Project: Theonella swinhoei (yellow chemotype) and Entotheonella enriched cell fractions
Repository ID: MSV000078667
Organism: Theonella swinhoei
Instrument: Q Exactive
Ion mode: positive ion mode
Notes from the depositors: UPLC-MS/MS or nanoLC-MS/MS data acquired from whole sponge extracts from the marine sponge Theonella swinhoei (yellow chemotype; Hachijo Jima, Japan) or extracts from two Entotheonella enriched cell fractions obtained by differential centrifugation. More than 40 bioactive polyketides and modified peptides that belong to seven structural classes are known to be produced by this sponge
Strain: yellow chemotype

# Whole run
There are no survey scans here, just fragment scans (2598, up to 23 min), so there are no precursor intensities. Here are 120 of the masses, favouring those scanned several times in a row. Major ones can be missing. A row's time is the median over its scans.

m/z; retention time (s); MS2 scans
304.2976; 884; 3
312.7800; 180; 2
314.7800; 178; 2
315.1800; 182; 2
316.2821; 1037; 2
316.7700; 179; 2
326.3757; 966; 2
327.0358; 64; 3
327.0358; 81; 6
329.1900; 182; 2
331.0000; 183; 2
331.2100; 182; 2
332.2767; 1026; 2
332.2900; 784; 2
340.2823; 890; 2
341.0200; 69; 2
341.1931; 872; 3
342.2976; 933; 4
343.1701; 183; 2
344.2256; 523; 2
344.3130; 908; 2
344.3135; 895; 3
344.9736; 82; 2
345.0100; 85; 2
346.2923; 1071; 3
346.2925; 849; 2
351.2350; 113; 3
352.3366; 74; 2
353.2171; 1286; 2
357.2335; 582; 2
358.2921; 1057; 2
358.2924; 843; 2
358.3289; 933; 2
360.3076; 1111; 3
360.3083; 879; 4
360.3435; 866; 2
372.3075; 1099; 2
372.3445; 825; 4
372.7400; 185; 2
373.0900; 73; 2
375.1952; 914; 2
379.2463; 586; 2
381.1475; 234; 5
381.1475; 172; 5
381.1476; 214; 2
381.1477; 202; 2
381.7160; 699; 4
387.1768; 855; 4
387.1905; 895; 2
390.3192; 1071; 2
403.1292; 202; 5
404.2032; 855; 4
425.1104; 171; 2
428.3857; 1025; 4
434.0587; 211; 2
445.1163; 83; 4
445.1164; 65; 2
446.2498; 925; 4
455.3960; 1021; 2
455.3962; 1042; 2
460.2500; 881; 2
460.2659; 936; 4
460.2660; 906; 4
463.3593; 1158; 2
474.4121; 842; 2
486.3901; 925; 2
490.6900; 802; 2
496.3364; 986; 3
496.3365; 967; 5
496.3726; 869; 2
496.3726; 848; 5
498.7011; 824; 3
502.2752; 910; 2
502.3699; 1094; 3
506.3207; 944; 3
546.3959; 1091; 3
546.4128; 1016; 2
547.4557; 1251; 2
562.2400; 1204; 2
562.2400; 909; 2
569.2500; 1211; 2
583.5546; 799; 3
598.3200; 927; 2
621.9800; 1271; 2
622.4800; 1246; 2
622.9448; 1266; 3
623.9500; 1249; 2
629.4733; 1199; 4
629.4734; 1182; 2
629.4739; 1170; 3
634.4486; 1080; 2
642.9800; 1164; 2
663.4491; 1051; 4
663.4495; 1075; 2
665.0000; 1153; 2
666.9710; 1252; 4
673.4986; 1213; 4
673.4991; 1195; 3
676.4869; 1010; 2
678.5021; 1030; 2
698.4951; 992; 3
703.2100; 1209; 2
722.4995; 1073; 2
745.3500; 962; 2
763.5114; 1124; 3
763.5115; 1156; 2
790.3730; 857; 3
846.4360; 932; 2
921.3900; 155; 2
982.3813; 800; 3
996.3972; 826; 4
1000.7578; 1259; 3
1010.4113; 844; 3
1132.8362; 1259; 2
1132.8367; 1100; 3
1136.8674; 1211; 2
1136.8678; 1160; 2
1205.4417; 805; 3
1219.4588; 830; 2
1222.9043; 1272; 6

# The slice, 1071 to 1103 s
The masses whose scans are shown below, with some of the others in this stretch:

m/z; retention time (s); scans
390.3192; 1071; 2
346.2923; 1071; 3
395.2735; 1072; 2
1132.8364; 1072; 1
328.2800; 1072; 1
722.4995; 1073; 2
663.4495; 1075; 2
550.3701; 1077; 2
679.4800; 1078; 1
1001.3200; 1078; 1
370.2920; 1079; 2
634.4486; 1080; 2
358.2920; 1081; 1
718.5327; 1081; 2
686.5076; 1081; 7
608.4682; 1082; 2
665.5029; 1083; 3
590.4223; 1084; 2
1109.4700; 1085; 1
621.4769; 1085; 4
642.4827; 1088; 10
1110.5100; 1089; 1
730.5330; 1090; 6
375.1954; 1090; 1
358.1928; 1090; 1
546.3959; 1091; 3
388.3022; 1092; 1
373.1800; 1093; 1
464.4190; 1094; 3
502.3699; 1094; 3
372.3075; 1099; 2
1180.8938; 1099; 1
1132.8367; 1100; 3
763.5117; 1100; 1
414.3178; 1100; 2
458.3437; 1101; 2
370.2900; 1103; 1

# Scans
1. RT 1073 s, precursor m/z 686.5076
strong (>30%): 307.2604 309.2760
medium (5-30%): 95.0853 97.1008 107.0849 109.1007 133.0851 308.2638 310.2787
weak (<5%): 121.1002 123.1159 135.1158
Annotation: Formula candidates: C38H73NO7P+ 0.79. Top candidate: [M+H]+ of C38H72NO7P. Assuming C38H73NO7P+: fragment formulas: 309.2760 C20H37O2+, 307.2604 C20H35O2+, 135.1158 C10H15+, 123.1159 C9H15+, 121.1002 C9H13+, 109.1007 C8H13+, 107.0849 C8H11+, 97.1008 C7H13+, 95.0853 C7H11+.

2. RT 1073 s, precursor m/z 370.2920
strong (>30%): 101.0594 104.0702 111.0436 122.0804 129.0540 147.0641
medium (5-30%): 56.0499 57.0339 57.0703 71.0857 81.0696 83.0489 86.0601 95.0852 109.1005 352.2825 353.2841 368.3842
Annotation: Ion formula C21H40NO4+; adduct and structure open.
Assigned peaks:
  56.0499: C3H6N+
  57.0339: C3H5O+
  57.0703: C4H9+
  71.0857: C5H11+
  81.0696: C6H9+
  83.0489: C5H7O+
  86.0601: C4H8NO+
  95.0852: C7H11+
  101.0594: C5H9O2+
  104.0702: C4H10NO2+
  109.1005: C8H13+
  111.0436: C6H7O2+
  122.0804: C4H12NO3+
  129.0540: C6H9O3+
  147.0641: C6H11O4+
  352.2825: C21H38NO3+ loss of H2O

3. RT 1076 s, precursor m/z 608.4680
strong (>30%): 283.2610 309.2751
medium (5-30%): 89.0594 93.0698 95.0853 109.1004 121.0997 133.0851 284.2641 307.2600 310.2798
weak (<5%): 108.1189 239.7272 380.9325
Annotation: Small ions: 133.0851 C6H13O3+, 109.1004 C8H13+, 95.0853 C7H11+, 93.0698 C7H9+, 89.0594 C4H9O2+. Often a marker: 89.0594 (polyethylene glycol unit); isomers are possible.

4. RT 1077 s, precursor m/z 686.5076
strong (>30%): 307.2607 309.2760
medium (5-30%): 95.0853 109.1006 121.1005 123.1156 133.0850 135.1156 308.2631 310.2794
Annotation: Formula candidates: C38H73NO7P+ 0.79. Top candidate: [M+H]+ of C38H72NO7P. Assuming C38H73NO7P+: assigned product ions: 309.2760 C20H37O2+, 307.2607 C20H35O2+, 135.1156 C10H15+, 123.1156 C9H15+, 121.1005 C9H13+, 109.1006 C8H13+, 95.0853 C7H11+.

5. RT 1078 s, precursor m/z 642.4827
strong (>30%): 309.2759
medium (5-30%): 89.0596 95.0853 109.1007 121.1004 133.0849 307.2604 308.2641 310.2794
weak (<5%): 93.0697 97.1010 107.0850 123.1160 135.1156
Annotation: Formula candidates: C43H64NO3+ 0.26. Small ions: 121.1004 C9H13+, 109.1007 C8H13+, 95.0853 C7H11+, 89.0596 C4H9O2+. Often a marker: 89.0596 (polyethylene glycol unit); isomers are possible.

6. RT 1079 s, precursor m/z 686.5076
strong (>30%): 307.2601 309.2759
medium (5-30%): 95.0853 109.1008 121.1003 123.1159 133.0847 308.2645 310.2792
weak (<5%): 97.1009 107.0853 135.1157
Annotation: Formula candidates: C38H73NO7P+ 0.79. Top candidate: [M+H]+ of C38H72NO7P. Assuming C38H73NO7P+: fragment formulas: 309.2759 C20H37O2+, 307.2601 C20H35O2+, 135.1157 C10H15+, 123.1159 C9H15+, 121.1003 C9H13+, 109.1008 C8H13+, 107.0853 C8H11+, 97.1009 C7H13+, 95.0853 C7H11+.

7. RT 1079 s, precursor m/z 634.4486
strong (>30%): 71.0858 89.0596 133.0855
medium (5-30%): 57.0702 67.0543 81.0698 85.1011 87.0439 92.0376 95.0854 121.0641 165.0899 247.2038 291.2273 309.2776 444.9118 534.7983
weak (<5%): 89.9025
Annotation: [M+NH4]+ of C33H60O10: Nonoxynol-9, CCCCCCCCCc1ccc(OCCOCCOCCOCCOCCOCCOCCOCCOCCO)cc1, or an isomer much like it.
Ranked candidates for C33H60O10 [M+NH4]+:
  Nonoxynol-9, CCCCCCCCCc1ccc(OCCOCCOCCOCCOCCOCCOCCOCCOCCO)cc1, p=45%
  CCCCCCC(C)(C)c1ccc(OCCOCCOCCOCCOCCOCCOCCOCCOCCO)cc1, p=8%
  CCC(C)CC(C)(CC)c1ccc(OCCOCCOCCOCCOCCOCCOCCOCCOCCO)cc1, p=6%
  CCC(C)CCC(CC)c1ccc(OCCOCCOCCOCCOCCOCCOCCOCCOCCO)cc1, p=6%
  not listed, p=35%
Assigned peaks:
  57.0702: C4H9+
  67.0543: C5H7+
  71.0858: C5H11+
  81.0698: C6H9+
  85.1011: C6H13+
  87.0439: C4H7O2+
  89.0596: C4H9O2+
  95.0854: C7H11+
  121.0641: C8H9O+
  133.0855: C6H13O3+
  165.0899: C10H13O2+
  247.2038: C17H27O+
  309.2776: C20H37O2+

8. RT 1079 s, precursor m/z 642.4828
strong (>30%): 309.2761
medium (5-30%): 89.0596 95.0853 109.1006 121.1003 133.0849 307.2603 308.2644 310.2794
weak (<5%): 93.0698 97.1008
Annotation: Formula candidates: C43H64NO3+ 0.27. Small ions: 121.1003 C9H13+, 109.1006 C8H13+, 95.0853 C7H11+, 89.0596 C4H9O2+. Often a marker: 89.0596 (polyethylene glycol unit); isomers are possible.

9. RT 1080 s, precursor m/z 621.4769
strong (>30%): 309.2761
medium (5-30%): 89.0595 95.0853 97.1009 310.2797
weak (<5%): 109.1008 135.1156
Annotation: Small ions: 97.1009 C7H13+, 95.0853 C7H11+, 89.0595 C4H9O2+.

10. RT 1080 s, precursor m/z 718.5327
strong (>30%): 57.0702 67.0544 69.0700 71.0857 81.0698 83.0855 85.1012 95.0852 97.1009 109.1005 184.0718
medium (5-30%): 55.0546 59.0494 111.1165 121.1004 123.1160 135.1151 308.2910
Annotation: Lipid PE 34:1 (C39H76NO8P, [M+H]+); chains and positions are not fixed.
Assigned peaks:
  55.0546: C4H7+
  57.0702: C4H9+
  59.0494: C3H7O+
  67.0544: C5H7+
  69.0700: C5H9+
  71.0857: C5H11+
  81.0698: C6H9+
  83.0855: C6H11+
  85.1012: C6H13+
  95.0852: C7H11+
  97.1009: C7H13+
  109.1005: C8H13+
  111.1165: C8H15+
  121.1004: C9H13+
  123.1160: C9H15+
  184.0718: C5H15NO4P+

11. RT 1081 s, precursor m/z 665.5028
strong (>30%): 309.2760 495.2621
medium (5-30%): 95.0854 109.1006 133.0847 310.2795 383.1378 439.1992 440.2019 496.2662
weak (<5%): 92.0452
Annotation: Small ions: 109.1006 C8H13+, 95.0854 C7H11+.

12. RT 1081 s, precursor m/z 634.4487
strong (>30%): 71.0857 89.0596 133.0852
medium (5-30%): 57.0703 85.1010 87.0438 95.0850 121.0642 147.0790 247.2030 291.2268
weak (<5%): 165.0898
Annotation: [M+NH4]+ of C33H60O10: Nonoxynol-9, CCCCCCCCCc1ccc(OCCOCCOCCOCCOCCOCCOCCOCCOCCO)cc1, or an isomer much like it.
Ranked candidates for C33H60O10 [M+NH4]+:
  Nonoxynol-9, CCCCCCCCCc1ccc(OCCOCCOCCOCCOCCOCCOCCOCCOCCO)cc1, p=46%
  CCCCCCC(C)(C)c1ccc(OCCOCCOCCOCCOCCOCCOCCOCCOCCO)cc1, p=8%
  CCC(C)CC(C)(CC)c1ccc(OCCOCCOCCOCCOCCOCCOCCOCCOCCO)cc1, p=6%
  CCC(C)CCC(CC)c1ccc(OCCOCCOCCOCCOCCOCCOCCOCCOCCO)cc1, p=6%
  not listed, p=34%
Assigned peaks:
  57.0703: C4H9+
  71.0857: C5H11+
  85.1010: C6H13+
  87.0438: C4H7O2+
  89.0596: C4H9O2+
  95.0850: C7H11+
  121.0642: C8H9O+
  133.0852: C6H13O3+
  147.0790: C10H11O+
  165.0898: C10H13O2+

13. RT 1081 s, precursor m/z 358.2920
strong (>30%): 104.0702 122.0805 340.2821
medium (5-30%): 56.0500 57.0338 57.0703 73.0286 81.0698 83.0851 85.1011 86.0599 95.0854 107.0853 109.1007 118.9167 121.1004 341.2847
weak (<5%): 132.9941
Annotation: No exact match. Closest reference: FA 16:1 amide of threonine ([M+H]+ 356.2795), shifted by +2.0157 (+H2). (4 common, 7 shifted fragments) Formula C20H39NO4, [M+H]+. The link is tentative.
Assigned peaks:
  81.0698: C6H9+
  83.0851: C6H11+
  85.1011: C6H13+
  86.0599: C4H8NO+
  95.0854: C7H11+
  104.0702: C4H10NO2+
  107.0853: C8H11+
  109.1007: C8H13+
  121.1004: C9H13+
  122.0805: C4H12NO3+
  340.2821: C20H38NO3+ loss of H2O

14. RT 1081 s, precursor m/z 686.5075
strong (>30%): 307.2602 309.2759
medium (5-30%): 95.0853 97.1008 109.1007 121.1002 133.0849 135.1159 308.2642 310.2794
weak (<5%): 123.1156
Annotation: Formula candidates: C38H73NO7P+ 0.78. Top candidate: [M+H]+ of C38H72NO7P. Assuming C38H73NO7P+: fragment formulas: 309.2759 C20H37O2+, 307.2602 C20H35O2+, 135.1159 C10H15+, 123.1156 C9H15+, 121.1002 C9H13+, 109.1007 C8H13+, 97.1008 C7H13+, 95.0853 C7H11+.

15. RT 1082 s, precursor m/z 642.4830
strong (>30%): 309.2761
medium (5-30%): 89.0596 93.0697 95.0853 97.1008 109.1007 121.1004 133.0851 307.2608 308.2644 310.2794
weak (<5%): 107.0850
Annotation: Small ions: 133.0851 C6H13O3+, 121.1004 C9H13+, 109.1007 C8H13+, 97.1008 C7H13+, 95.0853 C7H11+, 93.0697 C7H9+, 89.0596 C4H9O2+.

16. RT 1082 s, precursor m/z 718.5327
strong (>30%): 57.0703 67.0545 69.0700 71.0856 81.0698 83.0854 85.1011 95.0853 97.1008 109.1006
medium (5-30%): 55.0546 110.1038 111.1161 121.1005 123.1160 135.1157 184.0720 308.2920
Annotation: Ion formula C39H77NO8P+; adduct and structure open. Likely class: Glycerophospholipids.
Assigned peaks:
  55.0546: C4H7+
  57.0703: C4H9+
  67.0545: C5H7+
  69.0700: C5H9+
  71.0856: C5H11+
  81.0698: C6H9+
  83.0854: C6H11+
  85.1011: C6H13+
  95.0853: C7H11+
  97.1008: C7H13+
  109.1006: C8H13+
  111.1161: C8H15+
  121.1005: C9H13+
  123.1160: C9H15+
  135.1157: C10H15+
  184.0720: C5H15NO4P+
  308.2920: C20H38NO+

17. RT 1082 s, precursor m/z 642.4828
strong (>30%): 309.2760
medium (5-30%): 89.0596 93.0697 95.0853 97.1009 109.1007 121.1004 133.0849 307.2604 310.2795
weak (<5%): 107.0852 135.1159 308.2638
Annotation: Formula candidates: C43H64NO3+ 0.35. Small ions: 121.1004 C9H13+, 109.1007 C8H13+, 97.1009 C7H13+, 95.0853 C7H11+, 93.0697 C7H9+, 89.0596 C4H9O2+. Often a marker: 89.0596 (polyethylene glycol unit); isomers are possible.

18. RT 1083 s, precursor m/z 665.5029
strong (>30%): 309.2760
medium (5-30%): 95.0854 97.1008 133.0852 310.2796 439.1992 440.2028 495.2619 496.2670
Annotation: Small ions: 133.0852 C6H13O3+, 97.1008 C7H13+, 95.0854 C7H11+.

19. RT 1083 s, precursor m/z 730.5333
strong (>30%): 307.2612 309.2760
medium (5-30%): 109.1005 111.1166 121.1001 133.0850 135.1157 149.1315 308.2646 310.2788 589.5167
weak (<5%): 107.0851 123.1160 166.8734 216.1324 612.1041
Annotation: Tentative composition C40H77NO8P+. Likely class: Glycerophospholipids.
Assigned peaks:
  107.0851: C8H11+
  109.1005: C8H13+
  111.1166: C8H15+
  121.1001: C9H13+
  123.1160: C9H15+
  135.1157: C10H15+
  149.1315: C11H17+
  307.2612: C20H35O2+
  309.2760: C20H37O2+
  589.5167: C38H69O4+

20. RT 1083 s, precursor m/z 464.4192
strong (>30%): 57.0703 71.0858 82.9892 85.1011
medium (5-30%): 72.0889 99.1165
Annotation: Small ions: 99.1165 C7H15+, 85.1011 C6H13+, 71.0858 C5H11+, 57.0703 C4H9+.

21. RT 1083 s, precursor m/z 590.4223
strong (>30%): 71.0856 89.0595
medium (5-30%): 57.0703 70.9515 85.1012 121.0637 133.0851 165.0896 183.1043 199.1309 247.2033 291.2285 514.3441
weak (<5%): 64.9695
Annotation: Tentatively CCCCCCCCCc1ccc(OCCOCCOCCOCCOCCOCCOCCOCCO)cc1 or a related isomer (C31H56O9, [M+NH4]+). Likely class: Phenol ethers.
Ranked candidates for C31H56O9 [M+NH4]+:
  CCCCCCCCCc1ccc(OCCOCCOCCOCCOCCOCCOCCOCCO)cc1, p=37%
  CCCCCCC(C)(C)c1ccc(OCCOCCOCCOCCOCCOCCOCCOCCO)cc1, p=7%
  CCC(C)CCC(CC)c1ccc(OCCOCCOCCOCCOCCOCCOCCOCCO)cc1, p=3%
  not listed, p=53%
Assigned peaks:
  57.0703: C4H9+
  71.0856: C5H11+
  85.1012: C6H13+
  121.0637: C8H9O+
  165.0896: C10H13O2+
  199.1309: C11H19O3+
  247.2033: C17H27O+

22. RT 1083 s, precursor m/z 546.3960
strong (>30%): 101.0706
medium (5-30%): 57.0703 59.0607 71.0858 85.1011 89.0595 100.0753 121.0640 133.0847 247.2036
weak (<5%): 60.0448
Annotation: Ion formula C29H56NO8+; adduct and structure open. Much of the strong signal is not assigned to this ion.

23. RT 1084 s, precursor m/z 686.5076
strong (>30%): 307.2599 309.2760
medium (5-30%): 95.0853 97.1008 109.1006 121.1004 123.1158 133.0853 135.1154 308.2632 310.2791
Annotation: Small ions: 135.1154 C10H15+, 133.0853 C6H13O3+, 123.1158 C9H15+, 121.1004 C9H13+, 109.1006 C8H13+, 97.1008 C7H13+, 95.0853 C7H11+.

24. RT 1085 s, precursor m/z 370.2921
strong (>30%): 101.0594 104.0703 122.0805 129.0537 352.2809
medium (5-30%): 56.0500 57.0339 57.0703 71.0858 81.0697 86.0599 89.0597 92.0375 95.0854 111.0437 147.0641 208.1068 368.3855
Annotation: Ion formula C21H40NO4+; adduct and structure open.
Assigned peaks:
  56.0500: C3H6N+
  57.0339: C3H5O+
  57.0703: C4H9+
  71.0858: C5H11+
  81.0697: C6H9+
  86.0599: C4H8NO+
  95.0854: C7H11+
  101.0594: C5H9O2+
  104.0703: C4H10NO2+
  111.0437: C6H7O2+
  122.0805: C4H12NO3+
  129.0537: C6H9O3+
  147.0641: C6H11O4+

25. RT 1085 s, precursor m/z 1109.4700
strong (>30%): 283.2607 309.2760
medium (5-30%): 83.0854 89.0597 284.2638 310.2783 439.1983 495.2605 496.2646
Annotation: Small ions: 89.0597 C4H9O2+, 83.0854 C6H11+.

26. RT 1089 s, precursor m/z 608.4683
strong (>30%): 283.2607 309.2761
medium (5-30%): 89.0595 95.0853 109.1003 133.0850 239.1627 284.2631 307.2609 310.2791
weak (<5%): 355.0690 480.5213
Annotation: C32H66NO9+; most likely C32H62O9 as [M+NH4]+. No structure assigned.
Ranked candidates for C32H62O9 [M+NH4]+:
  CCCCCCCCC=CCCCCCCCC(=O)OCCOCCOCCOCCOCCOCCOCCO (in silico), p=19%
  not listed, p=81%
Assigned peaks:
  95.0853: C7H11+
  109.1003: C8H13+
  239.1627: C14H23O3+
  283.2607: C18H35O2+
  307.2609: C20H35O2+
  309.2761: C20H37O2+

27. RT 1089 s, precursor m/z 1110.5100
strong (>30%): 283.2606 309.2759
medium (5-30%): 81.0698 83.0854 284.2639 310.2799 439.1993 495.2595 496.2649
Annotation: Small ions: 83.0854 C6H11+, 81.0698 C6H9+.

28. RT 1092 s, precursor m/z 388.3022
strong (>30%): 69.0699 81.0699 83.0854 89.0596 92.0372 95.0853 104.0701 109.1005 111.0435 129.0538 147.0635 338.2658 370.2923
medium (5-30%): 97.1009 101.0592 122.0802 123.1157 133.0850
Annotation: Ion formula C21H42NO5+; adduct and structure open.
Assigned peaks:
  69.0699: C5H9+
  81.0699: C6H9+
  83.0854: C6H11+
  95.0853: C7H11+
  97.1009: C7H13+
  101.0592: C5H9O2+
  104.0701: C4H10NO2+
  109.1005: C8H13+
  111.0435: C6H7O2+
  122.0802: C4H12NO3+
  123.1157: C9H15+
  129.0538: C6H9O3+
  147.0635: C6H11O4+
  338.2658: C20H36NO3+
  370.2923: C21H40NO4+ loss of H2O

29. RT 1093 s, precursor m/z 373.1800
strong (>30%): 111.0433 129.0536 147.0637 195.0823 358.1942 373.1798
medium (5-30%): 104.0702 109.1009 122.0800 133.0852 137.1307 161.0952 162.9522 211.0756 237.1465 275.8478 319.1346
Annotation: Small ions: 133.0852 C6H13O3+, 122.0800 C4H12NO3+, 111.0433 C6H7O2+, 109.1009 C8H13+, 104.0702 C4H10NO2+.

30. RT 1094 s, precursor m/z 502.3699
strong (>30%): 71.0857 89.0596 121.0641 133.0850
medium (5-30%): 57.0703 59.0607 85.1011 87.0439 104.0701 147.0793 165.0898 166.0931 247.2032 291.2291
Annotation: C27H52NO7+; most likely C27H48O7 as [M+NH4]+. No structure assigned. Likely class: Benzene and substituted derivatives.
Ranked candidates for C27H48O7 [M+NH4]+:
  CCCCCCC(C)(C)c1ccc(OCCOCCOCCOCCOCCOCCO)cc1, p=21%
  CCCCCCCCCc1ccc(OCCOCCOCCOCCOCCOCCO)cc1, p=14%
  not listed, p=65%
Assigned peaks:
  57.0703: C4H9+
  71.0857: C5H11+
  85.1011: C6H13+
  87.0439: C4H7O2+
  121.0641: C8H9O+
  147.0793: C10H11O+
  165.0898: C10H13O2+
  247.2032: C17H27O+

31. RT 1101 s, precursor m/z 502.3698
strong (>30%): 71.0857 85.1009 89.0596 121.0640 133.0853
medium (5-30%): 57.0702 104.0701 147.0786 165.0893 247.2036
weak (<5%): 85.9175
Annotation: Ion formula C27H52NO7+; adduct and structure open. Likely class: Phenol ethers.
Assigned peaks:
  57.0702: C4H9+
  71.0857: C5H11+
  85.1009: C6H13+
  121.0640: C8H9O+
  147.0786: C10H11O+
  165.0893: C10H13O2+
  247.2036: C17H27O+

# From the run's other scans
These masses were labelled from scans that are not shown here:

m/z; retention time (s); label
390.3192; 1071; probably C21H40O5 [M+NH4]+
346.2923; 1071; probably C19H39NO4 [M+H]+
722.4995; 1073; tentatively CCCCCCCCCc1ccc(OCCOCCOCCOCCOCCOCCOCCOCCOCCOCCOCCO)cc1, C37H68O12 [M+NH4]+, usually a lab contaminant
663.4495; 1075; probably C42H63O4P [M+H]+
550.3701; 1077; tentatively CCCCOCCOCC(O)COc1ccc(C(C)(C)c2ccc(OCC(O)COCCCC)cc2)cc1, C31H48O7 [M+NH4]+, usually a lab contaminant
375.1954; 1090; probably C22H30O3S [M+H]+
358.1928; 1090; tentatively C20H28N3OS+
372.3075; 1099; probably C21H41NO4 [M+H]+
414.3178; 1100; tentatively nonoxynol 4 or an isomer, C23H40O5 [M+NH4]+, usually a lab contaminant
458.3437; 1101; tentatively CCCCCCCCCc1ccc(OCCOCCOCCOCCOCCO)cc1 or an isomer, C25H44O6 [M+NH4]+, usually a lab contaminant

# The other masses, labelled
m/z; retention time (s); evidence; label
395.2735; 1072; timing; probably [M+Na]+ of the molecule that gives 390.3192 (C21H40O5)
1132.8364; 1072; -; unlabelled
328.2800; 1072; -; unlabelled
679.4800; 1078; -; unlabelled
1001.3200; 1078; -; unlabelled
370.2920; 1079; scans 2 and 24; C21H40NO4+, in a PEG-type series, so probably a contaminant
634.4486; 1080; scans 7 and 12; Nonoxynol-9 or an isomer, C33H60O10 [M+NH4]+, usually a lab contaminant
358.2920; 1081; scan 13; probably C20H39NO4 [M+H]+
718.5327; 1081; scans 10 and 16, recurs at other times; PE 34:1, C39H76NO8P [M+H]+ (perhaps background, or a peak's tail)
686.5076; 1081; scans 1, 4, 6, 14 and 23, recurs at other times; unlabelled (perhaps background, or a peak's tail)
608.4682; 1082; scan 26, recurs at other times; probably C32H62O9 [M+NH4]+ (perhaps background, or a peak's tail)
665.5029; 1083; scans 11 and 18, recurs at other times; unlabelled (perhaps background, or a peak's tail)
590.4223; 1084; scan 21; tentatively CCCCCCCCCc1ccc(OCCOCCOCCOCCOCCOCCOCCOCCO)cc1 or an isomer, C31H56O9 [M+NH4]+, usually a lab contaminant
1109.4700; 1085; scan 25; unlabelled
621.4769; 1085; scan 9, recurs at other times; unlabelled (perhaps background, or a peak's tail)
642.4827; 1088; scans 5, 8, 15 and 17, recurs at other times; unlabelled (perhaps background, or a peak's tail)
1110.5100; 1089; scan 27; unlabelled
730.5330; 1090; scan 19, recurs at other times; tentatively C40H77NO8P+ (perhaps background, or a peak's tail)
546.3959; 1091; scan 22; probably C29H56NO8+ (the spectrum may be mixed), in a PEG-type series, so probably a contaminant
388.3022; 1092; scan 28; C21H42NO5+
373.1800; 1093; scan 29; unlabelled
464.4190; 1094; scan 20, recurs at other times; unlabelled (perhaps background, or a peak's tail)
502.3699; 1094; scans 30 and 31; probably C27H48O7 [M+NH4]+, in a PEG-type series, so probably a contaminant
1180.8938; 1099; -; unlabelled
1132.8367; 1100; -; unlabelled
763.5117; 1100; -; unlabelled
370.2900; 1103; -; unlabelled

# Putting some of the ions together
- At 1071 s, 2 masses probably come from one molecule, C21H40O5: 390.3192 [M+NH4]+ and 395.2735 [M+Na]+.